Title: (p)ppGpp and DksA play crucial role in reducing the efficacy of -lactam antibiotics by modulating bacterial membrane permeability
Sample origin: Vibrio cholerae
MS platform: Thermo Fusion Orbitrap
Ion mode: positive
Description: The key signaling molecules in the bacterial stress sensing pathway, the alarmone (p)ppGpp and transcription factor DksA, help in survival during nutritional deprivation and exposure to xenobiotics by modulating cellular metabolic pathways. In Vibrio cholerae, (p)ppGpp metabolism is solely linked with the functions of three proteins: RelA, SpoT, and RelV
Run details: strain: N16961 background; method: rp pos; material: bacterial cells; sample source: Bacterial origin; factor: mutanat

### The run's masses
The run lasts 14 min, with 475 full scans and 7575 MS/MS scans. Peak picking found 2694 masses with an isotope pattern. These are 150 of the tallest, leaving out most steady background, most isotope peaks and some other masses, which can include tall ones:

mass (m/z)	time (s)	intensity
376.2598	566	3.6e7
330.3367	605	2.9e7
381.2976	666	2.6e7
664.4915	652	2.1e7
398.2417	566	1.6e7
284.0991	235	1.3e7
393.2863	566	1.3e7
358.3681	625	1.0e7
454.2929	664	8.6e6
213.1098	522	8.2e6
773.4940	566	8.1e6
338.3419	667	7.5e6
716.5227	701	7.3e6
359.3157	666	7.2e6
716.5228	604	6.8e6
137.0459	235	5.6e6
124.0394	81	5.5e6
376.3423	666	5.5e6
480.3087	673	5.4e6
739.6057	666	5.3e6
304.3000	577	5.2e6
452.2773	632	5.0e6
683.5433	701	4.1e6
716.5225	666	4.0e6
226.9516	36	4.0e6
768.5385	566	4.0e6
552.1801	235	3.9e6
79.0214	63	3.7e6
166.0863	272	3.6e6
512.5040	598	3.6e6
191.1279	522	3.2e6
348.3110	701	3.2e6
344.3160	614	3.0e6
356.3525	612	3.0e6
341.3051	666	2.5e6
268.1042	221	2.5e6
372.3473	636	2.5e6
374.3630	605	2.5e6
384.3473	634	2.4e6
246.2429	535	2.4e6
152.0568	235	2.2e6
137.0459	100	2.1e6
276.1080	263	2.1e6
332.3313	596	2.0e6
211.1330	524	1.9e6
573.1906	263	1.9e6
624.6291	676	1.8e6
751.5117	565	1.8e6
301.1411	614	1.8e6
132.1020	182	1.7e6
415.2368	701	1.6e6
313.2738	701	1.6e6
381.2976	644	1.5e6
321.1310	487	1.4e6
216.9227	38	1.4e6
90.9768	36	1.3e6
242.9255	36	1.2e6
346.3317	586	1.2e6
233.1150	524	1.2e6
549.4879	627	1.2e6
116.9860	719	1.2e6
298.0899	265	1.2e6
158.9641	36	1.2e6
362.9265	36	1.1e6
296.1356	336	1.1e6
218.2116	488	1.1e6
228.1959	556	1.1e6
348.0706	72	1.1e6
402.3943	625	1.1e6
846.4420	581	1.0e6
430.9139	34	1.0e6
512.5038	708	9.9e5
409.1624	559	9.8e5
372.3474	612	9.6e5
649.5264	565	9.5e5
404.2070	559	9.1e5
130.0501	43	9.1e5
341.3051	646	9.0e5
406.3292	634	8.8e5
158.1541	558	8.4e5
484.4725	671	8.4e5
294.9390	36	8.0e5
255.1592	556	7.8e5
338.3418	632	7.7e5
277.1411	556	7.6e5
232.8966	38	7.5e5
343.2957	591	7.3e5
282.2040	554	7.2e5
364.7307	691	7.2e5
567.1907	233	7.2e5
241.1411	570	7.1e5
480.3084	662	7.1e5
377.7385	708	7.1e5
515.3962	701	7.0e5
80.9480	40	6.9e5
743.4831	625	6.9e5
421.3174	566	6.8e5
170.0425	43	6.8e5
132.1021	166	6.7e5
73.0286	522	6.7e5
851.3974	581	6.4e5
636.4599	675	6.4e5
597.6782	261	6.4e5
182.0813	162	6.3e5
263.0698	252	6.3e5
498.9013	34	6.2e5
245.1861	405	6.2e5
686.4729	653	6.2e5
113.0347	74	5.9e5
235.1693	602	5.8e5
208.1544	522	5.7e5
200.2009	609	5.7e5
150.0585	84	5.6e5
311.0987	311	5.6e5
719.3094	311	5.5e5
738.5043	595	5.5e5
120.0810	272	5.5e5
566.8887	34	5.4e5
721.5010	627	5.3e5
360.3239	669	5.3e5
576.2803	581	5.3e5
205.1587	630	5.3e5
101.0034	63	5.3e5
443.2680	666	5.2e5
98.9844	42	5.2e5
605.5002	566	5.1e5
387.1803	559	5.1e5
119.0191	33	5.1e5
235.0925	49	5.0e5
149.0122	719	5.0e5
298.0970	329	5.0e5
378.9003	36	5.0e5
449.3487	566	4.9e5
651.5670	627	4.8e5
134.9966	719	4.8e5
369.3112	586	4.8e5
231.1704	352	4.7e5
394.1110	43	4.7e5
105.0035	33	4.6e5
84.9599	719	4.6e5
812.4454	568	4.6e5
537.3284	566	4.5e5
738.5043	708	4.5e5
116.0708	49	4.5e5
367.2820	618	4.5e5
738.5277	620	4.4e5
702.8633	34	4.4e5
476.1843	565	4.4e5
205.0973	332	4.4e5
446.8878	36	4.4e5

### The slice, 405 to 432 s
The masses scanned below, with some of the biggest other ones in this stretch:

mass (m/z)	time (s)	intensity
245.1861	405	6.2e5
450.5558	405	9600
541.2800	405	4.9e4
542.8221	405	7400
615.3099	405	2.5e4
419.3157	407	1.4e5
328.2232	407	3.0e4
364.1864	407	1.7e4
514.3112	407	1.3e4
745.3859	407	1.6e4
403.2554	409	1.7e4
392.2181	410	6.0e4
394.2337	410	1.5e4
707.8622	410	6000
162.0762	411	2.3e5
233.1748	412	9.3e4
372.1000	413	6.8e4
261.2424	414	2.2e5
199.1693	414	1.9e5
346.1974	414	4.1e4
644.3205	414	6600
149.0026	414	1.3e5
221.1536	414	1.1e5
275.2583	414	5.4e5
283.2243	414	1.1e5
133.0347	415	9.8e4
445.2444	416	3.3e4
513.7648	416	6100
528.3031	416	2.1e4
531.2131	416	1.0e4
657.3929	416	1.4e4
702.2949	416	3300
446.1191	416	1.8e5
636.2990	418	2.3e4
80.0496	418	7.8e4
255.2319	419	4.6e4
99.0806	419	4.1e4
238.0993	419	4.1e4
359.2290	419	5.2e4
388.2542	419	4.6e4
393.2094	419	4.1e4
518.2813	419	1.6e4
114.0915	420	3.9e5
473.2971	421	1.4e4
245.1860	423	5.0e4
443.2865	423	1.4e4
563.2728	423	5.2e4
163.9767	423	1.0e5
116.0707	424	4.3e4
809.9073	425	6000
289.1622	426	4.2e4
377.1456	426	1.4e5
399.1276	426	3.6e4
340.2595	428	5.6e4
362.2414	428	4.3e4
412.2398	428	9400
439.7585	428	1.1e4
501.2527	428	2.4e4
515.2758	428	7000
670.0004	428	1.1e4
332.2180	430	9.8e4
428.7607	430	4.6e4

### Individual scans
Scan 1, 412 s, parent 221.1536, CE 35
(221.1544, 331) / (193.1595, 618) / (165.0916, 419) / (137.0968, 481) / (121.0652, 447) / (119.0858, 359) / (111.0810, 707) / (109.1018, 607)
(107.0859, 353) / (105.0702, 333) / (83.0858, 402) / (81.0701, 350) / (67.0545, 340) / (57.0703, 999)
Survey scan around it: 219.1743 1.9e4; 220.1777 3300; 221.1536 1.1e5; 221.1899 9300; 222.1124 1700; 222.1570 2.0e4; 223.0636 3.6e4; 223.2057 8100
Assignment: Ion formula C14H21O2+; adduct and structure open. Estimated probability 1.00.
Annotated peaks:
  57.0703 C4H9+ (loss of C10H12O2)
  67.0545 C5H7+ (loss of C9H14O2)
  81.0701 C6H9+ (loss of C8H12O2)
  83.0858 C6H11+ (loss of C8H10O2)
  105.0702 C8H9+ (loss of C6H12O2)
  107.0859 C8H11+ (loss of C6H10O2)
  109.1018 C8H13+ (loss of C6H8O2)
  111.0810 C7H11O+ (loss of C7H10O)
  119.0858 C9H11+ (loss of C5H10O2)
  121.0652 C8H9O+ (loss of C6H12O)
  137.0968 C9H13O+ (loss of C5H8O)
  165.0916 C10H13O2+ (loss of C4H8)
  193.1595 C13H21O+ (loss of CO)
  221.1544 C14H21O2+ precursor

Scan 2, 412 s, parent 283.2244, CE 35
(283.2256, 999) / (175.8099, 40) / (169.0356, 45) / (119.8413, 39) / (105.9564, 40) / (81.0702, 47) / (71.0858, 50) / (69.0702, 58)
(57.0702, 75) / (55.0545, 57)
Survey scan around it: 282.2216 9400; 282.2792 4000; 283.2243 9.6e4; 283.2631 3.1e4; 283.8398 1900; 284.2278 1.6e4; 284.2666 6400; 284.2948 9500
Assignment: C15H32NaO3+; most likely C15H32O3 as [M+Na]+. No structure assigned. Estimated probability 0.90. Class: Organooxygen compounds. Another ion of the same compound would help confirm this.
Annotated peaks:
  55.0545 C4H7+
  57.0702 C4H9+
  69.0702 C5H9+
  71.0858 C5H11+
  81.0702 C6H9+
  283.2256 C15H32NaO3+ precursor

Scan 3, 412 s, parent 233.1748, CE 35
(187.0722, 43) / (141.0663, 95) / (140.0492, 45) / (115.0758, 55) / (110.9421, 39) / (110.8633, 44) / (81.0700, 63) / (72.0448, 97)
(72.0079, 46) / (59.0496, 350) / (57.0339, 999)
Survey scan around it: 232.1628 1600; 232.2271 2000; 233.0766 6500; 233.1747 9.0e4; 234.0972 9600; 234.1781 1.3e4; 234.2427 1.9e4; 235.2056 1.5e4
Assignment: Ion formula C12H25O4+; adduct and structure open. Estimated probability 0.98.
Annotated peaks:
  57.0339 C3H5O+ (loss of C9H20O3)
  59.0496 C3H7O+ (loss of C9H18O3)
  81.0700 C6H9+
  115.0758 C6H11O2+ (loss of C6H14O2)
Candidates, with the chance of each:
  C=CCOCC(C)OCC(C)OCC(C)O as [M+H]+: 0.05
  Tetrapropylene glycol, CC(O)COC(C)COC(C)COC(C)CO as [M+H-H2O]+: 0.05
  not listed: 0.90

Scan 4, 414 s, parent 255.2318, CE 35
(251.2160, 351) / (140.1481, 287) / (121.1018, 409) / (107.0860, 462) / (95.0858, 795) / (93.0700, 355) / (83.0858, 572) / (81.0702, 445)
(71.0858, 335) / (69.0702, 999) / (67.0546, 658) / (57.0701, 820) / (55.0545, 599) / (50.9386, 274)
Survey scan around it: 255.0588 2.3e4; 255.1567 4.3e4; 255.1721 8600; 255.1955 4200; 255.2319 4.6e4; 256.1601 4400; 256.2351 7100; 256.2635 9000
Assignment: Ion formula C16H31O2+; adduct and structure open. Estimated probability 1.00.
Annotated peaks:
  55.0545 C4H7+
  57.0701 C4H9+ (loss of C12H22O2)
  67.0546 C5H7+ (loss of C11H24O2)
  69.0702 C5H9+ (loss of C11H22O2)
  71.0858 C5H11+ (loss of C11H20O2)
  81.0702 C6H9+ (loss of C10H22O2)
  83.0858 C6H11+ (loss of C10H20O2)
  93.0700 C7H9+
  95.0858 C7H11+ (loss of C9H20O2)
  107.0860 C8H11+
  121.1018 C9H13+

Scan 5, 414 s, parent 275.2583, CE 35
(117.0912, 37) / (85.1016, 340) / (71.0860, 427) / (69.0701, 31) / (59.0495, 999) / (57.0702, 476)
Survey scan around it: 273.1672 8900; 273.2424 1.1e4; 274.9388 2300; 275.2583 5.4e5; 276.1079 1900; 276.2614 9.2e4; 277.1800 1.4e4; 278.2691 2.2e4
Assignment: C16H35O3+; most likely C16H34O3 as [M+H]+. No structure assigned. Estimated probability 0.99.
Annotated peaks:
  57.0702 C4H9+
  59.0495 C3H7O+
  71.0860 C5H11+
  85.1016 C6H13+ (loss of C10H22O3)
Candidates for C16H34O3 [M+H]+, with the chance of each:
  1-(1-decoxypropan-2-yloxy)propan-2-ol, CCCCCCCCCCOCC(C)OCC(C)O: 0.11
  CC(C)CCCC(C)CCOCC(C)OCC(C)O (in silico): 0.08
  not listed: 0.81

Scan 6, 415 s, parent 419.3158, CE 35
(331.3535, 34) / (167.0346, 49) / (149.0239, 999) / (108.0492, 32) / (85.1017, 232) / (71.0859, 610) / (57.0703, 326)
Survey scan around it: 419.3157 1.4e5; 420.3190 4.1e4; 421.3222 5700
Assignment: Level 4: C26H42O4 | [M+H]+.
Annotated peaks:
  57.0703 C4H9+
  71.0859 C5H11+
  85.1017 C6H13+
  149.0239 C8H5O3+
  167.0346 C8H7O4+

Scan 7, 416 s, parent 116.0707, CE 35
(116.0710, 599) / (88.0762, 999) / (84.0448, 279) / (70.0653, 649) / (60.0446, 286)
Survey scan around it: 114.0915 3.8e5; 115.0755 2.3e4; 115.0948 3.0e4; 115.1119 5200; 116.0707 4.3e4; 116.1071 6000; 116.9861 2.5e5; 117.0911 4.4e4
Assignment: Ion formula C5H10NO2+; adduct and structure open. Estimated probability 1.00.
Annotated peaks:
  60.0446 C2H6NO+ (loss of C3H4O)
  70.0653 C4H8N+ (loss of CH2O2)
  84.0448 C4H6NO+ (loss of CH4O)
  88.0762 C4H10NO+ (loss of CO)
  116.0710 C5H10NO2+ precursor
Candidates for C5H11NO3 [M+H-H2O]+, with the chance of each:
  2-(ethylamino)-3-hydroxypropanoic acid, CCNC(CO)C(=O)O: 0.25
  not listed: 0.75

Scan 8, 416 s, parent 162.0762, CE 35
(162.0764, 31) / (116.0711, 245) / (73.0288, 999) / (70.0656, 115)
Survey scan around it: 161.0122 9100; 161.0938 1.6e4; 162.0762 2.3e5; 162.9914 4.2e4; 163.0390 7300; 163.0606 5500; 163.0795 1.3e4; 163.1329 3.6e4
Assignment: Ion formula C6H12NO4+; adduct and structure open. Estimated probability 0.99.
Annotated peaks:
  70.0656 C4H8N+ (loss of C2H4O4)
  73.0288 C3H5O2+ (loss of C3H7NO2)
  116.0711 C5H10NO2+ (loss of CH2O2)
  162.0764 C6H12NO4+ precursor

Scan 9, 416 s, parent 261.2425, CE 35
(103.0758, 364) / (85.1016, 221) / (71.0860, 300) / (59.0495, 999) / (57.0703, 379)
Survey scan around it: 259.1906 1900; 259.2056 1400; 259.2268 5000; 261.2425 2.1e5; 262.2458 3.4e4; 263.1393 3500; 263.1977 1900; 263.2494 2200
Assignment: C15H33O3+; most likely C15H32O3 as [M+H]+. No structure assigned. Estimated probability 0.97.
Annotated peaks:
  57.0703 C4H9+
  59.0495 C3H7O+
  71.0860 C5H11+ (loss of C10H22O3)
  85.1016 C6H13+ (loss of C9H20O3)
  103.0758 C5H11O2+ (loss of C10H22O)
Candidates for C15H32O3 [M+H]+, with the chance of each:
  1-[2-(2-methoxyethoxy)ethoxy]decane, CCCCCCCCCCOCCOCCOC: 0.45
  not listed: 0.55

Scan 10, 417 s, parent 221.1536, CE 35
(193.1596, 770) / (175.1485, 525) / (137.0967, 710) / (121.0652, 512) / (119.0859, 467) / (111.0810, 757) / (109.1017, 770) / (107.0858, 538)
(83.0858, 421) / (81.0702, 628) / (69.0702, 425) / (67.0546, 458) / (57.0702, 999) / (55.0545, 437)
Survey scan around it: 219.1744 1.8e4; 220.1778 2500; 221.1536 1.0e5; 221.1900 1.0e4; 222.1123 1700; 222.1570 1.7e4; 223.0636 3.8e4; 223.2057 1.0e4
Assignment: Ion formula C14H21O2+; adduct and structure open. Estimated probability 1.00.
Annotated peaks:
  55.0545 C4H7+ (loss of C10H14O2)
  57.0702 C4H9+ (loss of C10H12O2)
  67.0546 C5H7+ (loss of C9H14O2)
  69.0702 C5H9+ (loss of C9H12O2)
  81.0702 C6H9+ (loss of C8H12O2)
  83.0858 C6H11+ (loss of C8H10O2)
  107.0858 C8H11+ (loss of C6H10O2)
  109.1017 C8H13+ (loss of C6H8O2)
  111.0810 C7H11O+ (loss of C7H10O)
  119.0859 C9H11+ (loss of C5H10O2)
  121.0652 C8H9O+ (loss of C6H12O)
  137.0967 C9H13O+ (loss of C5H8O)
  175.1485 C13H19+ (loss of CH2O2)
  193.1596 C13H21O+ (loss of CO)

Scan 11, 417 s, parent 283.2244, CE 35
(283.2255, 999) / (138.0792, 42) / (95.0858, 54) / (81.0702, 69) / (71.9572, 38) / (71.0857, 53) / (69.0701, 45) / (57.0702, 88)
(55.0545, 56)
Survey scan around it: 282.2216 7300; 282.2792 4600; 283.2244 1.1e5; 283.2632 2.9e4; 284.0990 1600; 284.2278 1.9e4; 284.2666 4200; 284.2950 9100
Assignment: C15H32NaO3+; most likely C15H32O3 as [M+Na]+. No structure assigned. Estimated probability 0.90. Class: Organooxygen compounds. Another ion of the same compound would help confirm this.
Annotated peaks:
  55.0545 C4H7+
  57.0702 C4H9+
  69.0701 C5H9+
  71.0857 C5H11+
  81.0702 C6H9+
  95.0858 C7H11+
  283.2255 C15H32NaO3+ precursor

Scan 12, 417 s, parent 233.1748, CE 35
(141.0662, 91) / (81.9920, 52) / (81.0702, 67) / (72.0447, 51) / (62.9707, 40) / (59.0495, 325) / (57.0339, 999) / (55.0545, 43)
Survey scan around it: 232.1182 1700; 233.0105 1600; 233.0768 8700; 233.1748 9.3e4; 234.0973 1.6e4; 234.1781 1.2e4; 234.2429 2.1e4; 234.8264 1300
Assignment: Ion formula C12H25O4+; adduct and structure open. Estimated probability 0.98.
Annotated peaks:
  55.0545 C4H7+ (loss of C8H18O4)
  57.0339 C3H5O+ (loss of C9H20O3)
  59.0495 C3H7O+ (loss of C9H18O3)
  81.0702 C6H9+
Candidates, with the chance of each:
  C=CCOCC(C)OCC(C)OCC(C)O as [M+H]+: 0.05
  Tetrapropylene glycol, CC(O)COC(C)COC(C)COC(C)CO as [M+H-H2O]+: 0.05
  not listed: 0.90

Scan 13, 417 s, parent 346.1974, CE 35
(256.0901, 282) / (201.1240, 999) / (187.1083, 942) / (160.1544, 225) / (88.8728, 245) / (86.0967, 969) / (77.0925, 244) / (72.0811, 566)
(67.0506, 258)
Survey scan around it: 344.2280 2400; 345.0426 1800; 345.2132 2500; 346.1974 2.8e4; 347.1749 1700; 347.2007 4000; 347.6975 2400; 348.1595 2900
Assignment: C15H28N3O6+; most likely C15H27N3O6 as [M+H]+. No structure assigned. Estimated probability 0.97.
Annotated peaks:
  72.0811 C4H10N+
  86.0967 C5H12N+
  187.1083 C8H15N2O3+ (loss of C7H13NO3)
  201.1240 C9H17N2O3+ (loss of C6H11NO3)
Candidates for C15H27N3O6 [M+H]+, with the chance of each:
  Leu-Asp-Val, CC(C)CC(N)C(=O)NC(CC(=O)O)C(=O)NC(C(=O)O)C(C)C: 0.06
  Asp-Leu-Val, CC(C)CC(NC(=O)C(N)CC(=O)O)C(=O)NC(C(=O)O)C(C)C: 0.04
  not listed: 0.90

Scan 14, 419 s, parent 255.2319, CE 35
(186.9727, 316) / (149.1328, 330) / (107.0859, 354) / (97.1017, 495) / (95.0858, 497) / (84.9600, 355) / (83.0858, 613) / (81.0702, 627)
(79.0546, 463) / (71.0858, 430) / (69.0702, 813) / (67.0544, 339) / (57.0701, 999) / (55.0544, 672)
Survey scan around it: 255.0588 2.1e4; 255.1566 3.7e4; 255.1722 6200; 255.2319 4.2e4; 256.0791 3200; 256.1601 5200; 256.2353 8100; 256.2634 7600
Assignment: Ion formula C16H31O2+; adduct and structure open. Estimated probability 1.00.
Annotated peaks:
  55.0544 C4H7+
  57.0701 C4H9+ (loss of C12H22O2)
  67.0544 C5H7+ (loss of C11H24O2)
  69.0702 C5H9+ (loss of C11H22O2)
  71.0858 C5H11+ (loss of C11H20O2)
  79.0546 C6H7+
  81.0702 C6H9+ (loss of C10H22O2)
  83.0858 C6H11+ (loss of C10H20O2)
  95.0858 C7H11+ (loss of C9H20O2)
  97.1017 C7H13+ (loss of C9H18O2)
  107.0859 C8H11+

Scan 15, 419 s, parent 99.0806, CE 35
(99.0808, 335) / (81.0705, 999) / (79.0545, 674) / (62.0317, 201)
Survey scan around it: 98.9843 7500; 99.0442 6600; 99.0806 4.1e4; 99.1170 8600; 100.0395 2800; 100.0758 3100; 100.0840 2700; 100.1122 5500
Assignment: Ion formula C6H11O+; adduct and structure open. Estimated probability 1.00.
Annotated peaks:
  81.0705 C6H9+ (loss of H2O)
  99.0808 C6H11O+ precursor
Candidates for C6H10O [M+H]+, with the chance of each:
  Cyclohexanone, O=C1CCCCC1: 0.07
  spiro[2.3]hexan-6-ol, OC1CCC12CC2: 0.04
  not listed: 0.89

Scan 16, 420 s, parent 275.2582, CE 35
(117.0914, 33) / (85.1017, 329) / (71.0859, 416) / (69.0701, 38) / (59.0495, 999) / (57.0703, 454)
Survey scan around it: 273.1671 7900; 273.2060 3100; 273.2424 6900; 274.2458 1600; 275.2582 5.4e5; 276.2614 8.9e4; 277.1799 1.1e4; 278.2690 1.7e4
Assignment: C16H35O3+; most likely C16H34O3 as [M+H]+. No structure assigned. Estimated probability 0.99.
Annotated peaks:
  57.0703 C4H9+
  59.0495 C3H7O+
  71.0859 C5H11+
  85.1017 C6H13+ (loss of C10H22O3)
Candidates for C16H34O3 [M+H]+, with the chance of each:
  1-(1-decoxypropan-2-yloxy)propan-2-ol, CCCCCCCCCCOCC(C)OCC(C)O: 0.11
  CC(C)CCCC(C)CCOCC(C)OCC(C)O (in silico): 0.08
  not listed: 0.81

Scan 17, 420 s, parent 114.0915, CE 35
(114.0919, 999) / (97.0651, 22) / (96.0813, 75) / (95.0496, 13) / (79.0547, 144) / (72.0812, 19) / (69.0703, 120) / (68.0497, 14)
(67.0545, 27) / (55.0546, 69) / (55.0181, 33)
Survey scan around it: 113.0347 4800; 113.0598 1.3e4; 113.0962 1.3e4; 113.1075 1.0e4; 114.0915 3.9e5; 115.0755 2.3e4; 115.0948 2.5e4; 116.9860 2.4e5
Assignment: Ion formula C6H12NO+; adduct and structure open. Estimated probability 1.00.
Annotated peaks:
  55.0181 C3H3O+ (loss of C3H9N)
  55.0546 C4H7+ (loss of C2H5NO)
  67.0545 C5H7+ (loss of CH5NO)
  68.0497 C4H6N+ (loss of C2H6O)
  69.0703 C5H9+ (loss of CH3NO)
  72.0812 C4H10N+ (loss of C2H2O)
  79.0547 C6H7+ (loss of H2O + NH3)
  96.0813 C6H10N+ (loss of H2O)
  97.0651 C6H9O+ (loss of NH3)
  114.0919 C6H12NO+ precursor

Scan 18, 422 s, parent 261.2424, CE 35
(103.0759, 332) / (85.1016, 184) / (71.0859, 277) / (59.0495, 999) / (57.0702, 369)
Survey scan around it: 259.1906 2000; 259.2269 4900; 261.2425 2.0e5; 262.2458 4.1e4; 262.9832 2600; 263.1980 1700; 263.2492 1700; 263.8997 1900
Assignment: C15H33O3+; most likely C15H32O3 as [M+H]+. No structure assigned. Estimated probability 0.97.
Annotated peaks:
  57.0702 C4H9+
  59.0495 C3H7O+
  71.0859 C5H11+ (loss of C10H22O3)
  85.1016 C6H13+ (loss of C9H20O3)
  103.0759 C5H11O2+ (loss of C10H22O)
Candidates for C15H32O3 [M+H]+, with the chance of each:
  1-[2-(2-methoxyethoxy)ethoxy]decane, CCCCCCCCCCOCCOCCOC: 0.45
  not listed: 0.55

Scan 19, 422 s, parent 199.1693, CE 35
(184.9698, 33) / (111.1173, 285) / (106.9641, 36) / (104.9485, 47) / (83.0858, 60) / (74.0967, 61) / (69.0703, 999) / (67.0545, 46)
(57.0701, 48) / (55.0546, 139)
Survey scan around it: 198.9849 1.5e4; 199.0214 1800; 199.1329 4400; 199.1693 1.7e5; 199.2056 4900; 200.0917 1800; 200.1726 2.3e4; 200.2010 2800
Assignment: Ion formula C12H23O2+; adduct and structure open. Estimated probability 1.00.
Annotated peaks:
  55.0546 C4H7+ (loss of C8H16O2)
  57.0701 C4H9+ (loss of C8H14O2)
  67.0545 C5H7+ (loss of C7H16O2)
  69.0703 C5H9+ (loss of C7H14O2)
  83.0858 C6H11+ (loss of C6H12O2)
  111.1173 C8H15+ (loss of C4H8O2)

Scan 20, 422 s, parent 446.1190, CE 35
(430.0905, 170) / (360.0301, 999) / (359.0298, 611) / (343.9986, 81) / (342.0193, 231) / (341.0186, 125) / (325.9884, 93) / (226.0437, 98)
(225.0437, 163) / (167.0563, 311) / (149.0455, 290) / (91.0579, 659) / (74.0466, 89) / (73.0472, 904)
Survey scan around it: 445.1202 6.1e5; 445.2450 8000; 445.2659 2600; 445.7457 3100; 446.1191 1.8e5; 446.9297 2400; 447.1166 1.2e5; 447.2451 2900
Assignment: Reads as siloxane background ion. Estimated probability 0.95.

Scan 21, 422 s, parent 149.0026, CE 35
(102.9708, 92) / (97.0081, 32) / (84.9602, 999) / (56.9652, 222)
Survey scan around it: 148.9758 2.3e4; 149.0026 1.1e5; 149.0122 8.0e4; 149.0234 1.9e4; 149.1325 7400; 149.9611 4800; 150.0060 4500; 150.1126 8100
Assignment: Reads as calcium adduct ion (CaC5H5N2O+). Estimated probability 0.70. The spectrum may be mixed.

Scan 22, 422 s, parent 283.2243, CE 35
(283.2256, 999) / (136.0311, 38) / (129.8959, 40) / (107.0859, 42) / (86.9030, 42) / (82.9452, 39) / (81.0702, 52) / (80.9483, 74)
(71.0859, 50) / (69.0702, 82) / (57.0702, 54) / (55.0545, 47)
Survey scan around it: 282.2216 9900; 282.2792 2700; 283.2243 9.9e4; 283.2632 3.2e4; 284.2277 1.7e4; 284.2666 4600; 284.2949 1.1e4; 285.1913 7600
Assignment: C15H32NaO3+; most likely C15H32O3 as [M+Na]+. No structure assigned. Another ion of the same compound would help confirm this. Estimated probability 0.90.
Annotated peaks:
  55.0545 C4H7+
  57.0702 C4H9+
  69.0702 C5H9+
  71.0859 C5H11+
  81.0702 C6H9+
  107.0859 C8H11+
  283.2256 C15H32NaO3+ precursor

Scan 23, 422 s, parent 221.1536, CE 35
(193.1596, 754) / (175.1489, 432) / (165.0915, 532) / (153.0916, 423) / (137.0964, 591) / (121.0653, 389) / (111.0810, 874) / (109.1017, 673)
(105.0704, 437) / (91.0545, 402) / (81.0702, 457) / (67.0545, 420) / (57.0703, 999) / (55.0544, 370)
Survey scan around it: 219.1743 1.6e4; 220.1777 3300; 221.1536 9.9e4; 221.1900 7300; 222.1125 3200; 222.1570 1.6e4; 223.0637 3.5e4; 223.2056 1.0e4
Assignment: Ion formula C14H21O2+; adduct and structure open. Estimated probability 1.00.
Annotated peaks:
  55.0544 C4H7+ (loss of C10H14O2)
  57.0703 C4H9+ (loss of C10H12O2)
  67.0545 C5H7+ (loss of C9H14O2)
  81.0702 C6H9+ (loss of C8H12O2)
  91.0545 C7H7+ (loss of C7H14O2)
  105.0704 C8H9+ (loss of C6H12O2)
  109.1017 C8H13+ (loss of C6H8O2)
  111.0810 C7H11O+ (loss of C7H10O)
  121.0653 C8H9O+ (loss of C6H12O)
  137.0964 C9H13O+ (loss of C5H8O)
  153.0916 C9H13O2+ (loss of C5H8)
  165.0915 C10H13O2+ (loss of C4H8)
  175.1489 C13H19+ (loss of CH2O2)
  193.1596 C13H21O+ (loss of CO)

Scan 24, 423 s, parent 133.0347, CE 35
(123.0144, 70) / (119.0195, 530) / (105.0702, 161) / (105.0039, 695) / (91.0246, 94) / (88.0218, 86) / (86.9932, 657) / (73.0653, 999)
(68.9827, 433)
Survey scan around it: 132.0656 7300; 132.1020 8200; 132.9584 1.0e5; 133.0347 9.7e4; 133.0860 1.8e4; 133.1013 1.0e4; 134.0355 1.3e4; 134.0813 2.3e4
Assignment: Reads as magnesium adduct ion (MgC3H9O4+). Estimated probability 0.97. The spectrum may be mixed.

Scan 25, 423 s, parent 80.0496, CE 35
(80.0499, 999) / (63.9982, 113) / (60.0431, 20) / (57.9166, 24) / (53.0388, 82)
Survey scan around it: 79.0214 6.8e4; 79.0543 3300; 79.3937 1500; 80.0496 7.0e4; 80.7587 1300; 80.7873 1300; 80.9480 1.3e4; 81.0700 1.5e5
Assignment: Ion formula C5H6N+; adduct and structure open. This scan alone may not settle the call.

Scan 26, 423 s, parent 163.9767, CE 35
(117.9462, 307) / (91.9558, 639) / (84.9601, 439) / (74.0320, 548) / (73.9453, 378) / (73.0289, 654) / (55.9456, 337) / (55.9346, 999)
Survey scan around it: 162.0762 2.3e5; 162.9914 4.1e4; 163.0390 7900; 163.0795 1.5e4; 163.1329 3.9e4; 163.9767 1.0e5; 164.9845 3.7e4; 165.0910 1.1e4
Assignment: Reads as inorganic or metal-containing ion. Estimated probability 0.80.

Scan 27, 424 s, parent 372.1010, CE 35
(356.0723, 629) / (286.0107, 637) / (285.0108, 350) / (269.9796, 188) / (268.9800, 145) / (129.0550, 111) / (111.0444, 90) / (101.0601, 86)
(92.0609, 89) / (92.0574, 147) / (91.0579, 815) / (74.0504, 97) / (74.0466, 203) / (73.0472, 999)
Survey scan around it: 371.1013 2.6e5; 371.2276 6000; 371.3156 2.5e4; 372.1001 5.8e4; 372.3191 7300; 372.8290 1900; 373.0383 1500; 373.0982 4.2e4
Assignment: Low-mass fragments fit 129.0550 C6H9O3+, 111.0444 C6H7O2+, 101.0601 C5H9O2+.

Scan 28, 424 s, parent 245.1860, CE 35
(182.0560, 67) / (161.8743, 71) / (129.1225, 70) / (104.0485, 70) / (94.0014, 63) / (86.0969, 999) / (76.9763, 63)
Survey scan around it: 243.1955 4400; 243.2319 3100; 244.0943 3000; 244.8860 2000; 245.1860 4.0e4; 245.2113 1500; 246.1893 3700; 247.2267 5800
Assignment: C12H25N2O3+; most likely C12H24N2O3 as [M+H]+. No structure assigned. Estimated probability 0.70. Class: Carboxylic acids and derivatives.
Annotated peaks:
  86.0969 C5H12N+ (loss of C7H13NO3)

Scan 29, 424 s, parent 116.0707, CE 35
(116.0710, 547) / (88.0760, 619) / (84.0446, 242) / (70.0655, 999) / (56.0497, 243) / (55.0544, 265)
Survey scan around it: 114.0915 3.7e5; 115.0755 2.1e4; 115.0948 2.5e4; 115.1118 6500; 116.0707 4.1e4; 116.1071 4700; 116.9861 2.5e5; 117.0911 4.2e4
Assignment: Ion formula C5H10NO2+; adduct and structure open. Estimated probability 1.00. Class: Carboxylic acids and derivatives.
Annotated peaks:
  55.0544 C4H7+ (loss of CH3NO2)
  56.0497 C3H6N+ (loss of C2H4O2)
  70.0655 C4H8N+ (loss of CH2O2)
  84.0446 C4H6NO+ (loss of CH4O)
  88.0760 C4H10NO+ (loss of CO)
  116.0710 C5H10NO2+ precursor

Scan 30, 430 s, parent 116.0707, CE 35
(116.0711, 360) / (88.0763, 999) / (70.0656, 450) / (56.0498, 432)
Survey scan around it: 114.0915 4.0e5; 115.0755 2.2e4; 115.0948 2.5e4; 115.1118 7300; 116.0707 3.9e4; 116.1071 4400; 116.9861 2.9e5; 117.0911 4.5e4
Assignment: Ion formula C5H10NO2+; adduct and structure open. Estimated probability 0.99.
Annotated peaks:
  56.0498 C3H6N+ (loss of C2H4O2)
  70.0656 C4H8N+ (loss of CH2O2)
  88.0763 C4H10NO+ (loss of CO)
  116.0711 C5H10NO2+ precursor
Candidates, with the chance of each:
  (3-methylazetidin-3-yl) formate, CC1(OC=O)CNC1 as [M+H]+: 0.07
  N-Lactoyl ethanolamine, CC(O)C(=O)NCCO as [M+H-H2O]+: 0.05
  not listed: 0.88

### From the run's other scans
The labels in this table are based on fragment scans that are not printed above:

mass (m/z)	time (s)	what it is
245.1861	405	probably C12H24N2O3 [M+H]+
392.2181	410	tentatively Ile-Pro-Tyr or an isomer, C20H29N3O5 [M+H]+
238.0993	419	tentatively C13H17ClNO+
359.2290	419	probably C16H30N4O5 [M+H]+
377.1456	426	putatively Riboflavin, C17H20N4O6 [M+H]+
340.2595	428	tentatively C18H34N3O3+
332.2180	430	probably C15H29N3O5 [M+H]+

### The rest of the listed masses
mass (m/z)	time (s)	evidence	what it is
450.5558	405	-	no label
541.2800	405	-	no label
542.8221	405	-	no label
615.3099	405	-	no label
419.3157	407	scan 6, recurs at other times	probably C26H42O4 [M+H]+ (perhaps background, or a peak's tail)
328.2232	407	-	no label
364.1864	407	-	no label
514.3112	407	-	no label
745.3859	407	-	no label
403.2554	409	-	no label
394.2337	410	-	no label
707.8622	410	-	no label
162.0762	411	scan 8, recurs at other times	C6H12NO4+ (perhaps background, or a peak's tail)
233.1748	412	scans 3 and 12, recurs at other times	C12H25O4+ (perhaps background, or a peak's tail)
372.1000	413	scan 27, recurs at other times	no label (perhaps background, or a peak's tail)
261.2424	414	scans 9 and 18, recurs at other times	probably C15H32O3 [M+H]+ (perhaps background, or a peak's tail)
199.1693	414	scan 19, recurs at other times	C12H23O2+ (perhaps background, or a peak's tail)
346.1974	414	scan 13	probably C15H27N3O6 [M+H]+
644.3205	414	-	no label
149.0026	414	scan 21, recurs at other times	probably a calcium adduct ion (perhaps background, or a peak's tail)
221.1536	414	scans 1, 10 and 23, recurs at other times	C14H21O2+ (perhaps background, or a peak's tail)
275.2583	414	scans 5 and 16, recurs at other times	probably C16H34O3 [M+H]+ (perhaps background, or a peak's tail)
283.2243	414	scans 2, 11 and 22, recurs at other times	probably C15H32O3 [M+Na]+ (perhaps background, or a peak's tail)
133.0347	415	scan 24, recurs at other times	probably a magnesium adduct ion (perhaps background, or a peak's tail)
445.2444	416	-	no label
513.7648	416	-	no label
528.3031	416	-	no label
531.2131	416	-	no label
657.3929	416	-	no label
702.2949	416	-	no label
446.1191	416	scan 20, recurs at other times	probably a siloxane background ion (perhaps background, or a peak's tail)
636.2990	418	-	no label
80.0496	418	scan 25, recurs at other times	probably C5H6N+ (perhaps background, or a peak's tail)
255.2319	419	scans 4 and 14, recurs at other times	C16H31O2+ (perhaps background, or a peak's tail)
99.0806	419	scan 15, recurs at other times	C6H11O+ (perhaps background, or a peak's tail)
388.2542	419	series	probably an ethoxylated polymer, one of a series with steps of C2H4O
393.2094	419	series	probably an ethoxylated polymer, one of a series with steps of C2H4O
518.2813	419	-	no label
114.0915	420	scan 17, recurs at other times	C6H12NO+ (perhaps background, or a peak's tail)
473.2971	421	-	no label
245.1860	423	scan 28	probably C12H24N2O3 [M+H]+
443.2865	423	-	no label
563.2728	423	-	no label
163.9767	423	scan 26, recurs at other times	probably an inorganic or metal-containing ion (perhaps background, or a peak's tail)
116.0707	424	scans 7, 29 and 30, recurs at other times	C5H10NO2+ (perhaps background, or a peak's tail)
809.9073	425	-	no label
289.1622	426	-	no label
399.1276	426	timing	probably [M+Na]+ of the molecule that gives 377.1456 (putatively Riboflavin)
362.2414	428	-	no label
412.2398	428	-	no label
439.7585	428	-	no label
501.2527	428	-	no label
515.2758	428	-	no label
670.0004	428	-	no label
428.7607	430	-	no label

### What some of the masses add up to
- At 426 s, 2 masses probably come from one molecule, putatively Riboflavin (C17H20N4O6): 377.1456 [M+H]+ and 399.1276 [M+Na]+.